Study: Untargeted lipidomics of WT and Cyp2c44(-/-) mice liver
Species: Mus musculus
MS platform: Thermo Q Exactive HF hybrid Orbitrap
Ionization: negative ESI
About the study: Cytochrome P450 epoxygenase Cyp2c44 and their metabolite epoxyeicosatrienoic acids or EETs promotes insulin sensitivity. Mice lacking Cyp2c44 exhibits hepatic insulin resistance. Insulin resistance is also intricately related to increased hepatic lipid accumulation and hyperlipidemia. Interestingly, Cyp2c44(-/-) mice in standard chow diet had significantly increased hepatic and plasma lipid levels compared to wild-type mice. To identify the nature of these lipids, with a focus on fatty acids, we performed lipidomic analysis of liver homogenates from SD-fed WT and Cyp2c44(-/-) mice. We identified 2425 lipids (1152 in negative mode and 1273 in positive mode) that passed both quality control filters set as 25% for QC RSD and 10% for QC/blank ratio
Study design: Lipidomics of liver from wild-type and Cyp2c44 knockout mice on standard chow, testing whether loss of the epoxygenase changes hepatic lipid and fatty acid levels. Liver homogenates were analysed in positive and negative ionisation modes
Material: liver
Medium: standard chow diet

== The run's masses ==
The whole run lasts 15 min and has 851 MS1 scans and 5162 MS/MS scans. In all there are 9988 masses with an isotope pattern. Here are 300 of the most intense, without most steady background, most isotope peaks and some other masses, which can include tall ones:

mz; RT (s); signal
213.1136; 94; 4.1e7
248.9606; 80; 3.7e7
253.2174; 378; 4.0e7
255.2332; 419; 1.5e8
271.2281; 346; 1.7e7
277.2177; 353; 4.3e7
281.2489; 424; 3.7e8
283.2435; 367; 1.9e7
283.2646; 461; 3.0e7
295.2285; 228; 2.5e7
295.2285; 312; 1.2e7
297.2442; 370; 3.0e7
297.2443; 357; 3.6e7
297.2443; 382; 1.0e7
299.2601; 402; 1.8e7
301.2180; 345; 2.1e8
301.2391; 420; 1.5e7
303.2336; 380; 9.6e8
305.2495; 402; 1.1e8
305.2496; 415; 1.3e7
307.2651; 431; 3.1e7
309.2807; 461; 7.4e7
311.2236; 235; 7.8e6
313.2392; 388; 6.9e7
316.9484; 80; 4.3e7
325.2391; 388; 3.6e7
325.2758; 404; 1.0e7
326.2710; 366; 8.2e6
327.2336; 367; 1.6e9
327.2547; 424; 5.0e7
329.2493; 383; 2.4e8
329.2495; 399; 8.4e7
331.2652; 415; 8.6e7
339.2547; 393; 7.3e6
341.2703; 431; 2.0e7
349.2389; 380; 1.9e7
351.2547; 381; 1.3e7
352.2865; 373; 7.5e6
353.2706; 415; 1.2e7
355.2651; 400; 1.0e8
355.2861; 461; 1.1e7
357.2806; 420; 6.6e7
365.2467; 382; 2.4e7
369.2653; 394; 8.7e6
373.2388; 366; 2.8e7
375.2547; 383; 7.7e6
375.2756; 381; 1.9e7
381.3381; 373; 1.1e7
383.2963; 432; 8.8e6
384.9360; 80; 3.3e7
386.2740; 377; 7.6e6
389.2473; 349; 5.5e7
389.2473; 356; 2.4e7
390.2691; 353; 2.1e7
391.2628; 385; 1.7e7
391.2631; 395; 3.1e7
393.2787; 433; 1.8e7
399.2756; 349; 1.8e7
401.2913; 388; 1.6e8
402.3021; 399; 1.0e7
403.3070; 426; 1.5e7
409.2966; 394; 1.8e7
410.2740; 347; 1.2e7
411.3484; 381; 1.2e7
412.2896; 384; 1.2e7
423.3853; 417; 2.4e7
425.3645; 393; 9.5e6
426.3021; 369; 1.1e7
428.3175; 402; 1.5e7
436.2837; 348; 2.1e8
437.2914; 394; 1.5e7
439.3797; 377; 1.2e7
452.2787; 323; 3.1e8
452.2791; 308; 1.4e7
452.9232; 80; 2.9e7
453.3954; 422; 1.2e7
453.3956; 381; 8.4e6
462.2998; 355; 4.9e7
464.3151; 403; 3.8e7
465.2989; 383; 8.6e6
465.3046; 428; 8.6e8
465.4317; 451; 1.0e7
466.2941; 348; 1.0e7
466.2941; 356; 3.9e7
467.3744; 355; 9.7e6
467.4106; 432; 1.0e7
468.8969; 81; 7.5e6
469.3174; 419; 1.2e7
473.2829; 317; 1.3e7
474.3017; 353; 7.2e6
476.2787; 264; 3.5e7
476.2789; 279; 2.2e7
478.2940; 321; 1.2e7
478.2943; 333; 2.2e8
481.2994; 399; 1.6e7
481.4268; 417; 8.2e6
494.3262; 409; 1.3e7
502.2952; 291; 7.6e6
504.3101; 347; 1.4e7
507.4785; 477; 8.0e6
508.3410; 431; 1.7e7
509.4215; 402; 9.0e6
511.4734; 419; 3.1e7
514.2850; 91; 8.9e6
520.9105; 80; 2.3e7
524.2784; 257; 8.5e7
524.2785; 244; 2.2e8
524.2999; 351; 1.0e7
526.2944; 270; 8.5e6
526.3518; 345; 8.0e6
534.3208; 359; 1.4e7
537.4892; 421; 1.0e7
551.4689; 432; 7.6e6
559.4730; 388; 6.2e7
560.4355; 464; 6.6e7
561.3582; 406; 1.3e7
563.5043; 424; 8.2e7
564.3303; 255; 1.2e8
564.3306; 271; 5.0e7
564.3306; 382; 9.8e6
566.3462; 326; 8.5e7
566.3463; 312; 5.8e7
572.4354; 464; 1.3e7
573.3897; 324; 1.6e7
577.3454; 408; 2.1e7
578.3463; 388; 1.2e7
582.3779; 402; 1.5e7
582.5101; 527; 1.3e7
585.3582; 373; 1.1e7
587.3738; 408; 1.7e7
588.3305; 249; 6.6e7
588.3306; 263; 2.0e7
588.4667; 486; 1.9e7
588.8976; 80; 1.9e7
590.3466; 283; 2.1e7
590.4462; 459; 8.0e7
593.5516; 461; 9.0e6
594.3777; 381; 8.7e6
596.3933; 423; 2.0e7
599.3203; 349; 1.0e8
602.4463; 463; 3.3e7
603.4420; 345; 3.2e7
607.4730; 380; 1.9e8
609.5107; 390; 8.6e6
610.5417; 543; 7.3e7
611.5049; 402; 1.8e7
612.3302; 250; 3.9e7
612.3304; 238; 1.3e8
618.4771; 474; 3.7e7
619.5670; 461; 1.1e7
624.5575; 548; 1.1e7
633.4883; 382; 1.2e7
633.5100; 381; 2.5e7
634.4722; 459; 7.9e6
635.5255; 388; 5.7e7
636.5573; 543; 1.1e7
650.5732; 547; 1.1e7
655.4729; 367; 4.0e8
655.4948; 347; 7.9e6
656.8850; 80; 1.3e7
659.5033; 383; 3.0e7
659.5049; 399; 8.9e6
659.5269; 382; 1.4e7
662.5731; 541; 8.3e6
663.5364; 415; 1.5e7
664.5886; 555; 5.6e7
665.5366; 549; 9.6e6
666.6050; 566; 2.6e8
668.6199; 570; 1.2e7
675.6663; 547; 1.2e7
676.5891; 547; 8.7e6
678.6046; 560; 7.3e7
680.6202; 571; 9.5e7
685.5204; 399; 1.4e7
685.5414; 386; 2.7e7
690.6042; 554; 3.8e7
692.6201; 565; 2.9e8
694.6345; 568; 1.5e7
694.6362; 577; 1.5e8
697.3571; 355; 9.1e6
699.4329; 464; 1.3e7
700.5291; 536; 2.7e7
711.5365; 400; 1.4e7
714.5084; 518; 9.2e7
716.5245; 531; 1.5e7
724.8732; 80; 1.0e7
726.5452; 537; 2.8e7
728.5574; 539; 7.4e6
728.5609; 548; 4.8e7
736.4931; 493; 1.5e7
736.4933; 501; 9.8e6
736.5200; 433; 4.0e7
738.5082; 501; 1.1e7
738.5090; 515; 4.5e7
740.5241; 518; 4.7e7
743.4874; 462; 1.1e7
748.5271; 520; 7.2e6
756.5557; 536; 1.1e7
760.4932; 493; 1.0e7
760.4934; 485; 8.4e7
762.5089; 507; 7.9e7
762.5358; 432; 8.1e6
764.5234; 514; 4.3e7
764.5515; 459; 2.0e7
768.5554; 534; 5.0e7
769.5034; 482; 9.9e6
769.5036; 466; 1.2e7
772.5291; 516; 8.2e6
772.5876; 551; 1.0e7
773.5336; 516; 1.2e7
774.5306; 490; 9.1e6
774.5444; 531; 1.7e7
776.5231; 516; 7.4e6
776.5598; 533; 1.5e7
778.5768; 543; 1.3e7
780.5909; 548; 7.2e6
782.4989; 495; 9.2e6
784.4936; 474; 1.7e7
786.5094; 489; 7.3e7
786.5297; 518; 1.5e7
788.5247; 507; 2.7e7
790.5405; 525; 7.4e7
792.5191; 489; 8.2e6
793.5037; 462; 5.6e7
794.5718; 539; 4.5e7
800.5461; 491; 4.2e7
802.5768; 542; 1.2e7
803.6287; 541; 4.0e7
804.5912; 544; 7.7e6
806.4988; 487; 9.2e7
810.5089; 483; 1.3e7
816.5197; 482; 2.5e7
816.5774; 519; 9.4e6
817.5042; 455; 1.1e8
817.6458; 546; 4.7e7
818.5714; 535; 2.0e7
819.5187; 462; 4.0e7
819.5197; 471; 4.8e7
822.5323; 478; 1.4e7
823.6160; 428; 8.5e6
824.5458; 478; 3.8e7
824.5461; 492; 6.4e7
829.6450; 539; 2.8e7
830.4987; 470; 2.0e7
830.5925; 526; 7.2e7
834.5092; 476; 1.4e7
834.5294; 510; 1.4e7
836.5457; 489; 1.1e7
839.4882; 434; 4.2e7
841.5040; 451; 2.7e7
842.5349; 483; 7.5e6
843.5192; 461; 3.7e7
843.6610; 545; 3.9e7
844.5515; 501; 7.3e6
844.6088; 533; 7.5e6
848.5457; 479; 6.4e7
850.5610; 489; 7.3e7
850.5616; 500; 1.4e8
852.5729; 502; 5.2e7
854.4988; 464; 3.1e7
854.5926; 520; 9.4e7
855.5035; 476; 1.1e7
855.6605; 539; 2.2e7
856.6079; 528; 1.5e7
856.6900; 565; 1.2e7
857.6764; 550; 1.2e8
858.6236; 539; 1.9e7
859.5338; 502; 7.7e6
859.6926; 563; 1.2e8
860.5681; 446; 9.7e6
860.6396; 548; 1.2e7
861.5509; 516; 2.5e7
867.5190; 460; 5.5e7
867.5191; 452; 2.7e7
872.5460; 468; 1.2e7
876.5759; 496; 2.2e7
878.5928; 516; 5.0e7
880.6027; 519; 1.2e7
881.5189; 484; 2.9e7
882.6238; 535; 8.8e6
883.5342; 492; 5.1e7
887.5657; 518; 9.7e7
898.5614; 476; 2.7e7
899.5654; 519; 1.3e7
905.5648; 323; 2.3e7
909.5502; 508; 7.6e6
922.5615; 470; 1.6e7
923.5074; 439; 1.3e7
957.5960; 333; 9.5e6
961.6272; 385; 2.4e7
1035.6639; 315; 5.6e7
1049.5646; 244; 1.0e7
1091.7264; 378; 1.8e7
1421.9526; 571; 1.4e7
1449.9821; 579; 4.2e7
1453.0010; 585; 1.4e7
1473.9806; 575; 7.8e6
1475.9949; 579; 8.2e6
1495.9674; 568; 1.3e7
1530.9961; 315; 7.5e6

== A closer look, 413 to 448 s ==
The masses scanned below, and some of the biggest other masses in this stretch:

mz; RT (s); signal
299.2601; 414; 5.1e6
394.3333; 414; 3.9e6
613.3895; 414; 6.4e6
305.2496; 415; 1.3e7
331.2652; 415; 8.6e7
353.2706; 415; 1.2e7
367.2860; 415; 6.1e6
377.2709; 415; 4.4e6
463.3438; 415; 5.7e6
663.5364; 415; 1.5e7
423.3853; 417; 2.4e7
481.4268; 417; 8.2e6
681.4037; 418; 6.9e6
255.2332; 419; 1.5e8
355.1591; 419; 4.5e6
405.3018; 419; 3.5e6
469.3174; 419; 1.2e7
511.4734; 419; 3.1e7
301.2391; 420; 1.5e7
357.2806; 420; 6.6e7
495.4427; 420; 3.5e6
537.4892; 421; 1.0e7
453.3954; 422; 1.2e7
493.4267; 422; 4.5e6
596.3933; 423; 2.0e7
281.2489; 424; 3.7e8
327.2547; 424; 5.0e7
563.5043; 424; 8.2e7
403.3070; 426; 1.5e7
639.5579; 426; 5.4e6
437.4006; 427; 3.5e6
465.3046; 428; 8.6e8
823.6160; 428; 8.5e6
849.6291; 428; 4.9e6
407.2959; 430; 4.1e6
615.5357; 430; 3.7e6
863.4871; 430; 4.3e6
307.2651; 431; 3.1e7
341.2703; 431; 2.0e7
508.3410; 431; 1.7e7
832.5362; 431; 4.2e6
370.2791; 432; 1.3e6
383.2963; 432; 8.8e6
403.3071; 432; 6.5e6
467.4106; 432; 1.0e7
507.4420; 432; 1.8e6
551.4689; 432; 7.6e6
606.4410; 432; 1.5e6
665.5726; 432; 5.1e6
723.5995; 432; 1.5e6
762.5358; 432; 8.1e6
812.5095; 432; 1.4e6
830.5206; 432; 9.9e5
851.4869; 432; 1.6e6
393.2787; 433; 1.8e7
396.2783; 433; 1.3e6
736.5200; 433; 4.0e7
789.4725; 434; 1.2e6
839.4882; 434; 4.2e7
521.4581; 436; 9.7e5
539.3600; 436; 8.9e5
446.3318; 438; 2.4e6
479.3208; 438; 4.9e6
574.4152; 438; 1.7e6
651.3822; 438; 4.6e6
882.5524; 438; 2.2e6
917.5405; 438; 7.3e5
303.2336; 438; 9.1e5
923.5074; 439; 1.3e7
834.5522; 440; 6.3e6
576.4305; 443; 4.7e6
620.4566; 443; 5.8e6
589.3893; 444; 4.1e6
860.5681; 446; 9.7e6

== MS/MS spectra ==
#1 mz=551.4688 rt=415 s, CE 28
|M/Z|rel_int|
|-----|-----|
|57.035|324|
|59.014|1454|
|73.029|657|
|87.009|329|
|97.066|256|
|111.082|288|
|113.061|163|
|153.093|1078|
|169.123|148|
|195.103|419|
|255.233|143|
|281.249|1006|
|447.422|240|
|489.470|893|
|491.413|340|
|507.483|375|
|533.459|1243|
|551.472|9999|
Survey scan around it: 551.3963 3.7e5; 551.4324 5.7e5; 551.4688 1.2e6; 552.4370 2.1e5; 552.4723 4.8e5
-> Ion formula C34H63O5-; adduct and structure open.
Fragment ions:
m/z 551.472 C34H63O5- (precursor)
m/z 533.459 C34H61O4-
m/z 491.413 C31H55O4-
m/z 489.470 C33H61O2-
m/z 447.422 C30H55O2-
m/z 281.249 C18H33O2-
m/z 255.233 C16H31O2-
m/z 195.103 C11H15O3-
m/z 169.123 C10H17O2-
m/z 153.093 C9H13O2-
m/z 113.061 C6H9O2-
m/z 111.082 C7H11O-
m/z 97.066 C6H9O-
m/z 87.009 C3H3O3-
m/z 73.029 C3H5O2-
m/z 59.014 C2H3O2-
m/z 57.035 C3H5O-

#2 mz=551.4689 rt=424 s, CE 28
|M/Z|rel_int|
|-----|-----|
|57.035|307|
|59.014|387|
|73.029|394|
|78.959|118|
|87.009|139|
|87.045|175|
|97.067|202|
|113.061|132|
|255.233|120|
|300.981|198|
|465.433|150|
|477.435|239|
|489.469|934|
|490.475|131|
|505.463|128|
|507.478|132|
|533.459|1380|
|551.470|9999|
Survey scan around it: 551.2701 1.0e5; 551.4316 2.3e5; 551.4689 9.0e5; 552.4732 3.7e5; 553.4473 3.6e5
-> Ion formula C34H63O5-; adduct and structure open.
Fragment ions:
m/z 551.470 C34H63O5- (precursor)
m/z 533.459 C34H61O4-
m/z 507.478 C33H63O3-
m/z 505.463 C33H61O3-
m/z 489.469 C33H61O2-
m/z 465.433 C30H57O3-
m/z 255.233 C16H31O2-
m/z 113.061 C6H9O2-
m/z 97.067 C6H9O-
m/z 87.045 C4H7O2-
m/z 87.009 C3H3O3-
m/z 73.029 C3H5O2-
m/z 59.014 C2H3O2-
m/z 57.035 C3H5O-

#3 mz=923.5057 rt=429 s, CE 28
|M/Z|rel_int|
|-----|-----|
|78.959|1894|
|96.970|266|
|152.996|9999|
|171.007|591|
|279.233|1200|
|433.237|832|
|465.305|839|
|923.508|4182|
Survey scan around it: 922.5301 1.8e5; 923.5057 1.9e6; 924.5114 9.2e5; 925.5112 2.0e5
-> [M-H]- of C45H82O15P2: DLCL 36:4, CCCCCC=CC=CCCCCCCCCC(=O)OCC(O)COP(=O)(O)OCC(O)COP(=O)(O)OCC(O)COC(=O)CCCCCCCCC=CC=CCCCCC, or an isomer much like it. Class: Glycerophospholipids.
Structure candidates for C45H82O15P2 [M-H]-, most likely first:
41% DLCL 36:4, CCCCCC=CC=CCCCCCCCCC(=O)OCC(O)COP(=O)(O)OCC(O)COP(=O)(O)OCC(O)COC(=O)CCCCCCCCC=CC=CCCCCC
59% not listed
Fragment ions:
m/z 923.508 C45H81O15P2- (precursor)
m/z 433.237 C21H38O7P-
m/z 279.233 C18H31O2-
m/z 171.007 C3H8O6P-
m/z 152.996 C3H6O5P-
m/z 78.959 O3P-

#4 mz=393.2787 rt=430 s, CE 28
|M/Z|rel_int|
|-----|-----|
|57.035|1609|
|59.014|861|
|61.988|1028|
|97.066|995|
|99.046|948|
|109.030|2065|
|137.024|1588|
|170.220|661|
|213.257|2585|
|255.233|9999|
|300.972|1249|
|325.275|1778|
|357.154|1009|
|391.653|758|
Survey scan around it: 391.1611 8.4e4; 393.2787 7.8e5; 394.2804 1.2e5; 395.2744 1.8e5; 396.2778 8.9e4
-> By mass alone: 109.030 C6H5O2-, 99.046 C5H7O2-, 59.014 C2H3O2-, 57.035 C3H5O-. Formula candidates: C27H37O2- 0.13.

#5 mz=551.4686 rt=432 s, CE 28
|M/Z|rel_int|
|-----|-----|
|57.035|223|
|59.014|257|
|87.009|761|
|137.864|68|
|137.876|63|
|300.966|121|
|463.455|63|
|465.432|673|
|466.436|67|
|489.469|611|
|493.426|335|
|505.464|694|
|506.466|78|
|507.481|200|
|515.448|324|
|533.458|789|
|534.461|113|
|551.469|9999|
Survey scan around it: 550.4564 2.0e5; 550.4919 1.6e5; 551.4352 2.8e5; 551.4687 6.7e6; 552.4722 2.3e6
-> Ion formula C34H63O5-; adduct and structure open.
Fragment ions:
m/z 551.469 C34H63O5- (precursor)
m/z 533.458 C34H61O4-
m/z 515.448 C34H59O3-
m/z 505.464 C33H61O3-
m/z 493.426 C31H57O4-
m/z 489.469 C33H61O2-
m/z 465.432 C30H57O3-
m/z 87.009 C3H3O3-
m/z 59.014 C2H3O2-
m/z 57.035 C3H5O-

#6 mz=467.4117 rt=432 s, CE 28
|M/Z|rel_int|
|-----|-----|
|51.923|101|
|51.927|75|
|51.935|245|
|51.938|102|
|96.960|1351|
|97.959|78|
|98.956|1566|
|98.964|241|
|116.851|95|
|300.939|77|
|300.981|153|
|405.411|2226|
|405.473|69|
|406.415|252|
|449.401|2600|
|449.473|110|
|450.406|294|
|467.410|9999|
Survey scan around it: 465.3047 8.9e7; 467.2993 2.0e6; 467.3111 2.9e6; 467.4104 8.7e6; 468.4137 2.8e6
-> C29H55O4-; most likely C29H56O4 as [M-H]-. No structure assigned. Class: Fatty Acyls.
Structure candidates for C29H56O4 [M-H]-, most likely first:
18% nonacosanedioic acid, O=C(O)CCCCCCCCCCCCCCCCCCCCCCCCCCCC(=O)O
6% 4-(5,9-diethyltridecan-7-yl)dodecanedioic acid, CCCCC(CC)CC(CC(CC)CCCC)C(CCCCCCCC(=O)O)CCC(=O)O
5% 2,2-bis(8-methylnonyl)nonanedioic acid, CC(C)CCCCCCCC(CCCCCCCC(C)C)(CCCCCCC(=O)O)C(=O)O
71% not listed
Fragment ions:
m/z 467.410 C29H55O4- (precursor)
m/z 449.401 C29H53O3-
m/z 405.411 C28H53O-

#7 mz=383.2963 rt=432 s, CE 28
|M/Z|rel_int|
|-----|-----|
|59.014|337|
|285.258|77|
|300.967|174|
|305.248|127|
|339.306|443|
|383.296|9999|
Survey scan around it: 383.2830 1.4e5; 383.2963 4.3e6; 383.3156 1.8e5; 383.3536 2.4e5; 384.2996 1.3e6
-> A weak lead: FA 26:6, C26H40O2, [M-H]-.
Fragment ions:
m/z 383.296 C26H39O2- (precursor)
m/z 339.306 C25H39-
m/z 305.248 C20H33O2-
m/z 285.258 C21H33-
m/z 59.014 C2H3O2-

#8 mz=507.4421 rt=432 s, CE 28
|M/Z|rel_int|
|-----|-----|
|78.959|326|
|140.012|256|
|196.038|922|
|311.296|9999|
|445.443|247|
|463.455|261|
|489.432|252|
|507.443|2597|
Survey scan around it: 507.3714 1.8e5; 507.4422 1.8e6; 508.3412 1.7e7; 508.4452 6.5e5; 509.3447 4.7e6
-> C32H59O4-; most likely C32H60O4 as [M-H]-. No structure assigned. Class: Fatty Acyls.
Structure candidates for C32H60O4 [M-H]-, most likely first:
19% CCCCCCC=CCC(CC(=O)O)OC(=O)CCCCCCCCCCCCCCCCCCC (in silico)
4% CCCCCCCCCCCCCCCCCCCC(=O)OC(CCCC=CC(=O)O)CCCCC (in silico)
77% not listed
Fragment ions:
m/z 507.443 C32H59O4- (precursor)
m/z 311.296 C20H39O2-

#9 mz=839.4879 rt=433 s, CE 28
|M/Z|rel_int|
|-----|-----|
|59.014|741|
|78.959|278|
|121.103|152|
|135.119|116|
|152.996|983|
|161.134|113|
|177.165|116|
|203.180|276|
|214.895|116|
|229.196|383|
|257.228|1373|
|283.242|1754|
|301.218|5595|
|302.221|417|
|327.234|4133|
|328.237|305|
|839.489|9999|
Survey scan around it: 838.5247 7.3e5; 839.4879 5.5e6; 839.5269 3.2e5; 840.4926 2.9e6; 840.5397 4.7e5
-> [M-H]- of PG 20:5_22:6, C48H73O10P (rule-based lipid annotation).
Fragment ions:
m/z 839.489 C48H72O10P- (precursor)
m/z 327.234 C22H31O2-
m/z 301.218 C20H29O2-
m/z 257.228 C19H29-
m/z 229.196 C17H25-
m/z 203.180 C15H23-
m/z 152.996 C3H6O5P-
m/z 78.959 O3P-
m/z 59.014 C2H3O2-

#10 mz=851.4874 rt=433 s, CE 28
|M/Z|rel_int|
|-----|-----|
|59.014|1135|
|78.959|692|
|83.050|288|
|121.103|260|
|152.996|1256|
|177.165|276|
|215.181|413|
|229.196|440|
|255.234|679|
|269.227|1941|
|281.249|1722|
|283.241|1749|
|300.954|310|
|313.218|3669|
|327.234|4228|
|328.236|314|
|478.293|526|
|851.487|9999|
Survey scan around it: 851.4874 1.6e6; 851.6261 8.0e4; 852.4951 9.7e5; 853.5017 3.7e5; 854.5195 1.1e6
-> Lipid: PG 21:6_22:6 (C49H73O10P, [M-H]-).
Fragment ions:
m/z 851.487 C49H72O10P- (precursor)
m/z 478.293 C27H42O7-•
m/z 327.234 C22H31O2-
m/z 313.218 C21H29O2-
m/z 281.249 C18H33O2-
m/z 269.227 C20H29-
m/z 255.234 C16H31O2-
m/z 229.196 C17H25-
m/z 215.181 C16H23-
m/z 177.165 C13H21-
m/z 152.996 C3H6O5P-
m/z 121.103 C9H13-
m/z 83.050 C5H7O-
m/z 78.959 O3P-
m/z 59.014 C2H3O2-

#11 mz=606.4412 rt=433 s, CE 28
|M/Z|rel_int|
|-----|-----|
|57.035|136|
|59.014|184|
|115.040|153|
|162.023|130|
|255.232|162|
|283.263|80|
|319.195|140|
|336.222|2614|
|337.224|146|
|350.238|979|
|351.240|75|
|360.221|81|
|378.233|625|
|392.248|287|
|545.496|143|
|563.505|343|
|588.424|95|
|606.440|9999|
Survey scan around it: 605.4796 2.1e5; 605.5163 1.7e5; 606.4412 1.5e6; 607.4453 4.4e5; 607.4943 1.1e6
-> By mass alone: 115.040 C5H7O3-, 59.014 C2H3O2-, 57.035 C3H5O-. Formula candidates: C32H64NO7S- 0.45.

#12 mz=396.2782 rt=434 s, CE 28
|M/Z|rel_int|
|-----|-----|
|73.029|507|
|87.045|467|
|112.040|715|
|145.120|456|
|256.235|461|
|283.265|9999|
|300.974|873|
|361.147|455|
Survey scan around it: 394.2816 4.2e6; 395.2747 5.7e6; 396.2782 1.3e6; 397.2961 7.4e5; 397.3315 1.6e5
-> By mass alone: 112.040 C5H6NO2-, 73.029 C3H5O2-. Formula candidates: C19H42NO5S- 0.08.

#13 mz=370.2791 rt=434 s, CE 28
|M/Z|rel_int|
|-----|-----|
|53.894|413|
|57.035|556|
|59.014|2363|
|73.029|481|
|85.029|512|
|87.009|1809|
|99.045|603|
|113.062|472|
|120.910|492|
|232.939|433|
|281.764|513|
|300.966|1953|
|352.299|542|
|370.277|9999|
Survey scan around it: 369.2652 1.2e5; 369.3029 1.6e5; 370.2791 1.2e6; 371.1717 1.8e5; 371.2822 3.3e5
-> By mass alone: 113.062 C6H9O2-, 99.045 C5H7O2-, 87.009 C3H3O3-, 85.029 C4H5O2-, 73.029 C3H5O2-, 59.014 C2H3O2-, 57.035 C3H5O-.

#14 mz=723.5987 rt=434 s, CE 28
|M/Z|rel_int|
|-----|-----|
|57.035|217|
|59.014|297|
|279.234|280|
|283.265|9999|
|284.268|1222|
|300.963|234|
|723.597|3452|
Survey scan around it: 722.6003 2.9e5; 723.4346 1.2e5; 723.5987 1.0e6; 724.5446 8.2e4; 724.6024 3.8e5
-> Formula candidates: C40H83O10- 0.63.

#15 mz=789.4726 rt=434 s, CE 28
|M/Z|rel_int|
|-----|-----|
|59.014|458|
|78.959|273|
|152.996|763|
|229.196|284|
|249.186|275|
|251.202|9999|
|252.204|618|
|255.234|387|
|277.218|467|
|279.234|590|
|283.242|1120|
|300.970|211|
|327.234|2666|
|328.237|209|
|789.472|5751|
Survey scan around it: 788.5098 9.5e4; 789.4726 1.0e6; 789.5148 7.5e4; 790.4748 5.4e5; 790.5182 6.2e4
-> Lipid: PG 16:2_22:6 (C44H71O10P, [M-H]-). Chain lengths come from the fragments; sn-positions and double-bond positions are open.
Fragment ions:
m/z 789.472 C44H70O10P- (precursor)
m/z 327.234 C22H31O2-
m/z 279.234 C18H31O2-
m/z 277.218 C18H29O2-
m/z 251.202 C16H27O2-
m/z 152.996 C3H6O5P-
m/z 59.014 C2H3O2-

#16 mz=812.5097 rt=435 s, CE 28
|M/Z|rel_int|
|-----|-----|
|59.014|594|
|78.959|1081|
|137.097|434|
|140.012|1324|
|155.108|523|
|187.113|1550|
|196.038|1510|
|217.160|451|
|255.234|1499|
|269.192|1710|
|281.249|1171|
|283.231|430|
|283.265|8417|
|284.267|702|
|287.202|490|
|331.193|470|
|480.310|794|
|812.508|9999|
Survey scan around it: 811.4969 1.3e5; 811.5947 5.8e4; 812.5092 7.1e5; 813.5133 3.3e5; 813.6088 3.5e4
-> [M-H]- of C43H76NO11P; probably CCC=CCC(O)C=CC1C2CC(OO2)C1CC=CCCCC(=O)OC(COC(=O)CCCCCCCCCCCCCCCCC)COP(=O)(O)OCCN or a near isomer.
Fragment ions:
m/z 812.508 C43H75NO11P- (precursor)
m/z 480.310 C23H47NO7P-
m/z 331.193 C20H27O4-
m/z 287.202 C19H27O2-
m/z 283.265 C18H35O2-
m/z 281.249 C18H33O2-
m/z 269.192 C19H25O-
m/z 255.234 C16H31O2-
m/z 217.160 C15H21O-
m/z 196.038 C5H11NO5P-
m/z 187.113 C13H15O-
m/z 155.108 C9H15O2-
m/z 140.012 C2H7NO4P-
m/z 137.097 C9H13O-
m/z 78.959 O3P-
m/z 59.014 C2H3O2-

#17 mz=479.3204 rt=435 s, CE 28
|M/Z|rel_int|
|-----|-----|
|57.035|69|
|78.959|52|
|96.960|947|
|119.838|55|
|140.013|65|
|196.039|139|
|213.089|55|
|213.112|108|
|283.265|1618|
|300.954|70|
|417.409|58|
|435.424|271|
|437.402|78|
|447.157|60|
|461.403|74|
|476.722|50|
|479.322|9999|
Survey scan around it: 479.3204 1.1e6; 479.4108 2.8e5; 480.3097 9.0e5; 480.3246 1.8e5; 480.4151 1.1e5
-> C28H47O4S-; most likely C28H48O4S as [M-H]-. No structure assigned.
Fragment ions:
m/z 479.322 C28H47O4S- (precursor)
m/z 283.265 C18H35O2-
m/z 96.960 HO4S-
m/z 57.035 C3H5O-

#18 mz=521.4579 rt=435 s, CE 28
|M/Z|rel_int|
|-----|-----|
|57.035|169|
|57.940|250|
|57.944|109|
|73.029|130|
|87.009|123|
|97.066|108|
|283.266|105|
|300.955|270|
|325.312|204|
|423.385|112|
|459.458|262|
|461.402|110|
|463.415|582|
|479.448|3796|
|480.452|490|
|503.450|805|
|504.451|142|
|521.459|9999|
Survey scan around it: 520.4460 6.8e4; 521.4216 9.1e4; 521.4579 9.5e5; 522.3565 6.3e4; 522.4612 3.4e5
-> Ion formula C33H61O4-; adduct and structure open.
Fragment ions:
m/z 521.459 C33H61O4- (precursor)
m/z 503.450 C33H59O3-
m/z 479.448 C31H59O3-
m/z 463.415 C30H55O3-
m/z 459.458 C32H59O-
m/z 325.312 C21H41O2-
m/z 57.035 C3H5O-

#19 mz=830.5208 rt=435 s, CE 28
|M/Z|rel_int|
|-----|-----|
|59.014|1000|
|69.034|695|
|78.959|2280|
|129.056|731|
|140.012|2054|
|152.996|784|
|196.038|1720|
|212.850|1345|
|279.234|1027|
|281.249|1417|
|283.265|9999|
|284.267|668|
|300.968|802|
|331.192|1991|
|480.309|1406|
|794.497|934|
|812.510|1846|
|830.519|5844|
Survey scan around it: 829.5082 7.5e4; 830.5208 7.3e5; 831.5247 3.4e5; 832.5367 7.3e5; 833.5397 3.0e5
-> C43H77NO12P-; most likely C43H78NO12P as [M-H]-. No structure assigned.
Fragment ions:
m/z 830.519 C43H77NO12P- (precursor)
m/z 812.510 C43H75NO11P-
m/z 794.497 C43H73NO10P-
m/z 480.309 C23H47NO7P-
m/z 331.192 C20H27O4-
m/z 283.265 C18H35O2-
m/z 281.249 C18H33O2-
m/z 279.234 C18H31O2-
m/z 196.038 C5H11NO5P-
m/z 152.996 C3H6O5P-
m/z 140.012 C2H7NO4P-
m/z 129.056 C6H9O3-
m/z 78.959 O3P-
m/z 59.014 C2H3O2-

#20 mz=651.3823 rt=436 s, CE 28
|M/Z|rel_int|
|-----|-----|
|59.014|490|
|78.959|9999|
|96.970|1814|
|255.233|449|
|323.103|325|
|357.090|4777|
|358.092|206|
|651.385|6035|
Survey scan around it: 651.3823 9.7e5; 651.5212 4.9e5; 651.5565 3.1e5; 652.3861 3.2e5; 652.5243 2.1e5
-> Ion formula probably C32H60ClN2O7S-. This ion alone may not settle the call. The spectrum may be mixed.
Fragment ions:
m/z 651.385 C32H60ClN2O7S- (precursor)
m/z 255.233 C16H31O2-
m/z 96.970 CH2ClO3-
m/z 78.959 CClO2-
m/z 59.014 C2H3O2-

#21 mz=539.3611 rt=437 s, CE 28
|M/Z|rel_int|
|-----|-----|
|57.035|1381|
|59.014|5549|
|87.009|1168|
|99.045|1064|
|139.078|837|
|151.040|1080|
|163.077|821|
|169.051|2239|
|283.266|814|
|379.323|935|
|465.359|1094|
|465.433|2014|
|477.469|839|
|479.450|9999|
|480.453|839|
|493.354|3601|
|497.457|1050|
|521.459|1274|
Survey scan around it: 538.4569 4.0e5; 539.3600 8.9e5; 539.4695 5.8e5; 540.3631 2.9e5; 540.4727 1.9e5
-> Mass differences fit C2H2O3 to 465.359. By mass alone: 99.045 C5H7O2-, 87.009 C3H3O3-, 59.014 C2H3O2-, 57.035 C3H5O-.

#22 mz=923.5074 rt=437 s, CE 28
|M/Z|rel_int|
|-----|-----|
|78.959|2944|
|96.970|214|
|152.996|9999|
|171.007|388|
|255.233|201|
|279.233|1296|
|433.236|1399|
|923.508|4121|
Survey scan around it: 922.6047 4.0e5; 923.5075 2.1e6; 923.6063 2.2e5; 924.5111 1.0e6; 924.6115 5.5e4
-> [M-H]- of C45H82O15P2. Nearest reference: *OCC(O)COP(=O)(O)OCC(O)COP(=O)(O)OCC(O)CO* with * = 2 chains, 36:4 in total; the fit is partial.
Fragment ions:
m/z 923.508 C45H81O15P2- (precursor)
m/z 433.236 C21H38O7P-
m/z 279.233 C18H31O2-
m/z 171.007 C3H8O6P-
m/z 152.996 C3H6O5P-
m/z 78.959 O3P-

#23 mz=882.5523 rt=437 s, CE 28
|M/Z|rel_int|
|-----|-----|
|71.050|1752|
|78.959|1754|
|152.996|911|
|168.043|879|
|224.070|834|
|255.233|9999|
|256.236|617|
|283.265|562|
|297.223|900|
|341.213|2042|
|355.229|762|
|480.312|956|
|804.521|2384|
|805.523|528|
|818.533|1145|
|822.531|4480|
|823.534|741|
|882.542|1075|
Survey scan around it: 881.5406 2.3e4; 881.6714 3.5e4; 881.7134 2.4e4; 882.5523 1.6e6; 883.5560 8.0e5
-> C47H81NO12P-; most likely C46H80NO10P as [M+HCOO]-. No structure assigned. Class: Glycerophospholipids.
Fragment ions:
m/z 882.542 C47H81NO12P- (precursor)
m/z 822.531 C45H77NO10P-
m/z 804.521 C45H75NO9P-
m/z 355.229 C23H31O3-
m/z 341.213 C22H29O3-
m/z 297.223 C21H29O-
m/z 283.265 C18H35O2-
m/z 255.233 C16H31O2-
m/z 224.070 C7H15NO5P-
m/z 168.043 C4H11NO4P-
m/z 152.996 C3H6O5P-
m/z 78.959 O3P-
m/z 71.050 C4H7O-

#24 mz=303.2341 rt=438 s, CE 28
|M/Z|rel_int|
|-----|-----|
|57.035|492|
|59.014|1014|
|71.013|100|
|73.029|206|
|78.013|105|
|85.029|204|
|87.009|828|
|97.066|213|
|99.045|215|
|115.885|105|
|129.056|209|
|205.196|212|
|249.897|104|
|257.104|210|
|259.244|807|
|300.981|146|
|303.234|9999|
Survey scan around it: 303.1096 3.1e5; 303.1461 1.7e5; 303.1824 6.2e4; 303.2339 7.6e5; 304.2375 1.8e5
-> Ion formula C20H31O2-; adduct and structure open. May be an in-source fragment.
Fragment ions:
m/z 303.234 C20H31O2- (precursor)
m/z 259.244 C19H31-
m/z 205.196 C15H25-
m/z 99.045 C5H7O2-
m/z 97.066 C6H9O-
m/z 85.029 C4H5O2-
m/z 73.029 C3H5O2-
m/z 71.013 C3H3O2-
m/z 59.014 C2H3O2-
m/z 57.035 C3H5O-

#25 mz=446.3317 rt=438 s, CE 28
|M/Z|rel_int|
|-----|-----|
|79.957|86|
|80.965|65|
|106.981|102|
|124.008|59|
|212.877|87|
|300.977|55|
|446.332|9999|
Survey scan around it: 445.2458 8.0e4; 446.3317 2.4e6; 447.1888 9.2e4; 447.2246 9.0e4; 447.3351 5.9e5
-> [M-H]- of C24H49NO4S; a weak lead is N-docosanoyltaurine, CCCCCCCCCCCCCCCCCCCCCC(=O)NCCS(=O)(=O)O or something close to it.
Fragment ions:
m/z 446.332 C24H48NO4S- (precursor)
m/z 124.008 C2H6NO3S-
m/z 106.981 C2H3O3S-
m/z 80.965 HO3S-

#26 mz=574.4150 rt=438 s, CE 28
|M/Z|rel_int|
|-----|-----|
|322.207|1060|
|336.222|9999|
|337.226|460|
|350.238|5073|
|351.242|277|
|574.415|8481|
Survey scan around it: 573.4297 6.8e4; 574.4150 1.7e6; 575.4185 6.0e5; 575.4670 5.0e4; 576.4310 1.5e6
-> Ion formula probably C31H60NO6S-. Class: Fatty Acyls.
Structure candidates for C31H61NO6S [M-H]-, most likely first:
12% CCCCCC=CCCCCCCC(O)C(=O)NC(CS(=O)(=O)O)C(O)CCCCCCCCCCCCC
3% CCCCC=CCCCCCCC(O)C(=O)NC(CS(=O)(=O)O)C(O)CCCCCCCCCCCCCC
85% not listed
Fragment ions:
m/z 574.415 C31H60NO6S- (precursor)
m/z 350.238 C17H36NO4S-
m/z 336.222 C16H34NO4S-
m/z 322.207 C15H32NO4S-

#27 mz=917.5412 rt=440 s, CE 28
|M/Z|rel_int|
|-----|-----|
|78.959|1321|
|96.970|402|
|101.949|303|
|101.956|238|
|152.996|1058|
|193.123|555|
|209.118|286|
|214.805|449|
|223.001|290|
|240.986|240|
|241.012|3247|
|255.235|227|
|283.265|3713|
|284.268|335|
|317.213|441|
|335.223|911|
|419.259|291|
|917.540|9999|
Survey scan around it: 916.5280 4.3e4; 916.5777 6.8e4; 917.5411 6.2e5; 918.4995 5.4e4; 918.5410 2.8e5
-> C47H82O15P-; most likely C47H83O15P as [M-H]-. No structure assigned. Class: Glycerophospholipids.
Fragment ions:
m/z 917.540 C47H82O15P- (precursor)
m/z 335.223 C20H31O4-
m/z 317.213 C20H29O3-
m/z 283.265 C18H35O2-
m/z 241.012 C6H10O8P-
m/z 223.001 C6H8O7P-
m/z 209.118 C12H17O3-
m/z 193.123 C12H17O2-
m/z 152.996 C3H6O5P-
m/z 96.970 H2O4P-
m/z 78.959 O3P-

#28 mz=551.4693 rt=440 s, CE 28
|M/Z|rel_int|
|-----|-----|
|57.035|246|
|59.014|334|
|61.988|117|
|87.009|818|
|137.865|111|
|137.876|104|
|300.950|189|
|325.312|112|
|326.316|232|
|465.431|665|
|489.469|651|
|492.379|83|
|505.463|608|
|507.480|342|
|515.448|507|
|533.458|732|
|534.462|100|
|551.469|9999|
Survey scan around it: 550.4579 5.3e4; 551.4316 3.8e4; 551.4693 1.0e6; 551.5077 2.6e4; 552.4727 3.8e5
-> Ion formula C34H63O5-; adduct and structure open.
Fragment ions:
m/z 551.469 C34H63O5- (precursor)
m/z 533.458 C34H61O4-
m/z 515.448 C34H59O3-
m/z 507.480 C33H63O3-
m/z 505.463 C33H61O3-
m/z 489.469 C33H61O2-
m/z 465.431 C30H57O3-
m/z 325.312 C21H41O2-
m/z 87.009 C3H3O3-
m/z 59.014 C2H3O2-
m/z 57.035 C3H5O-

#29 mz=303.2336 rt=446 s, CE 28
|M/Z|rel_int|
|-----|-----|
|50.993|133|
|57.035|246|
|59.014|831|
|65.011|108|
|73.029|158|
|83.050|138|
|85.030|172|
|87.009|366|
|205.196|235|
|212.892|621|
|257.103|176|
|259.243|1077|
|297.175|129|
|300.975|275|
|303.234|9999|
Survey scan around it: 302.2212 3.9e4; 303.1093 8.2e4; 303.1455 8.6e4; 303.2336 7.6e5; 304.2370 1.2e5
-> C20H31O2-; most likely C20H32O2 as [M-H]-. No structure assigned.
Fragment ions:
m/z 303.234 C20H31O2- (precursor)
m/z 259.243 C19H31-
m/z 205.196 C15H25-
m/z 85.030 C4H5O2-
m/z 83.050 C5H7O-
m/z 73.029 C3H5O2-
m/z 59.014 C2H3O2-
m/z 57.035 C3H5O-

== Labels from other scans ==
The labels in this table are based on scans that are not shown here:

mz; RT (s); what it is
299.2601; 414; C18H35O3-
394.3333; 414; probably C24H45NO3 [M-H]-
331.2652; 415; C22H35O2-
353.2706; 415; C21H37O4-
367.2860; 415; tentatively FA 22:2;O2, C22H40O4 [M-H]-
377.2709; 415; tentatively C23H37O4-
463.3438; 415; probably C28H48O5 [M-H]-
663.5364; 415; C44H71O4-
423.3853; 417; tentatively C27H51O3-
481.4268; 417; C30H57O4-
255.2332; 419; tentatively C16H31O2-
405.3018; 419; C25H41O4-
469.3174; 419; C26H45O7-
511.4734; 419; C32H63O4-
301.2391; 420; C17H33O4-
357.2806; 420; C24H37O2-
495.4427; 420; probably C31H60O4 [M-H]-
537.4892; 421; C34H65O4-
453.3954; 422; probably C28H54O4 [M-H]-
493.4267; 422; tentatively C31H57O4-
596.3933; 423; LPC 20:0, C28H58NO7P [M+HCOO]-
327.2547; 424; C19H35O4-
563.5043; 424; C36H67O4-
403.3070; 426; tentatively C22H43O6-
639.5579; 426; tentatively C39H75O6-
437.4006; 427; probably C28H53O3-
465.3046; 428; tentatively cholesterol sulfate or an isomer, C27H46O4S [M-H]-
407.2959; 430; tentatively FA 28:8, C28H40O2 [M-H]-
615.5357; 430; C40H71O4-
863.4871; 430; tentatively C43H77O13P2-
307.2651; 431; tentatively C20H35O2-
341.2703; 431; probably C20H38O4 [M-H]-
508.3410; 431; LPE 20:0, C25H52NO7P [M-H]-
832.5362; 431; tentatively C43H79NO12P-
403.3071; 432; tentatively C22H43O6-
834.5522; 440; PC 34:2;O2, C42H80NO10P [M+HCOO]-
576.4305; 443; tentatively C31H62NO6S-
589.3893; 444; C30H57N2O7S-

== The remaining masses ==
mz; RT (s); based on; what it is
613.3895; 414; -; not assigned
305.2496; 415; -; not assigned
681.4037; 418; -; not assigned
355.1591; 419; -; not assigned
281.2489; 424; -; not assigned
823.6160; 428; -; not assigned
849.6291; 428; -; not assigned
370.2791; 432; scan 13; not assigned
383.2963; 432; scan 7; tentatively FA 26:6, C26H40O2 [M-H]-
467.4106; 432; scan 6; probably C29H56O4 [M-H]-
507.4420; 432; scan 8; probably C32H60O4 [M-H]-
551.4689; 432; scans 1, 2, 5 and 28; C34H63O5-
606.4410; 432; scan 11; not assigned
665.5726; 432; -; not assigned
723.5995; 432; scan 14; not assigned
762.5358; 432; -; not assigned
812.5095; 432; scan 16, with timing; likely CCC=CCC(O)C=CC1C2CC(OO2)C1CC=CCCCC(=O)OC(COC(=O)CCCCCCCCCCCCCCCCC)COP(=O)(O)OCCN or an isomer, C43H76NO11P [M-H]-, though it may just be [M-H-H2O]- of the molecule that gives 830.5206 (C43H78NO12P)
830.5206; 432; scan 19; probably C43H78NO12P [M-H]-
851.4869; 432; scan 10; PG 21:6_22:6 or its isomer BMP, C49H73O10P [M-H]-
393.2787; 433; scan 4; not assigned
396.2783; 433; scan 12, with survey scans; probably an isotope peak of 393.2787
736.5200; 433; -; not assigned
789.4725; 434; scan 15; PG 16:2_22:6 or its isomer BMP, C44H71O10P [M-H]-
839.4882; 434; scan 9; PG 20:5_22:6 or its isomer BMP, C48H73O10P [M-H]-
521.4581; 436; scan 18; C33H61O4-
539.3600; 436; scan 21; not assigned
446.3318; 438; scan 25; tentatively N-docosanoyltaurine or an isomer, C24H49NO4S [M-H]-
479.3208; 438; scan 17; probably C28H48O4S [M-H]-
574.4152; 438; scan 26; tentatively C31H60NO6S-
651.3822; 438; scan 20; tentatively C32H60ClN2O7S- (the spectrum may be mixed)
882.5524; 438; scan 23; probably C46H80NO10P [M+HCOO]-
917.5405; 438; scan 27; probably C47H83O15P [M-H]-
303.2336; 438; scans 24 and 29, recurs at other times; probably C20H32O2 [M-H]- (perhaps background, or a peak's tail)
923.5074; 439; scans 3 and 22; DLCL 36:4 or an isomer, C45H82O15P2 [M-H]-
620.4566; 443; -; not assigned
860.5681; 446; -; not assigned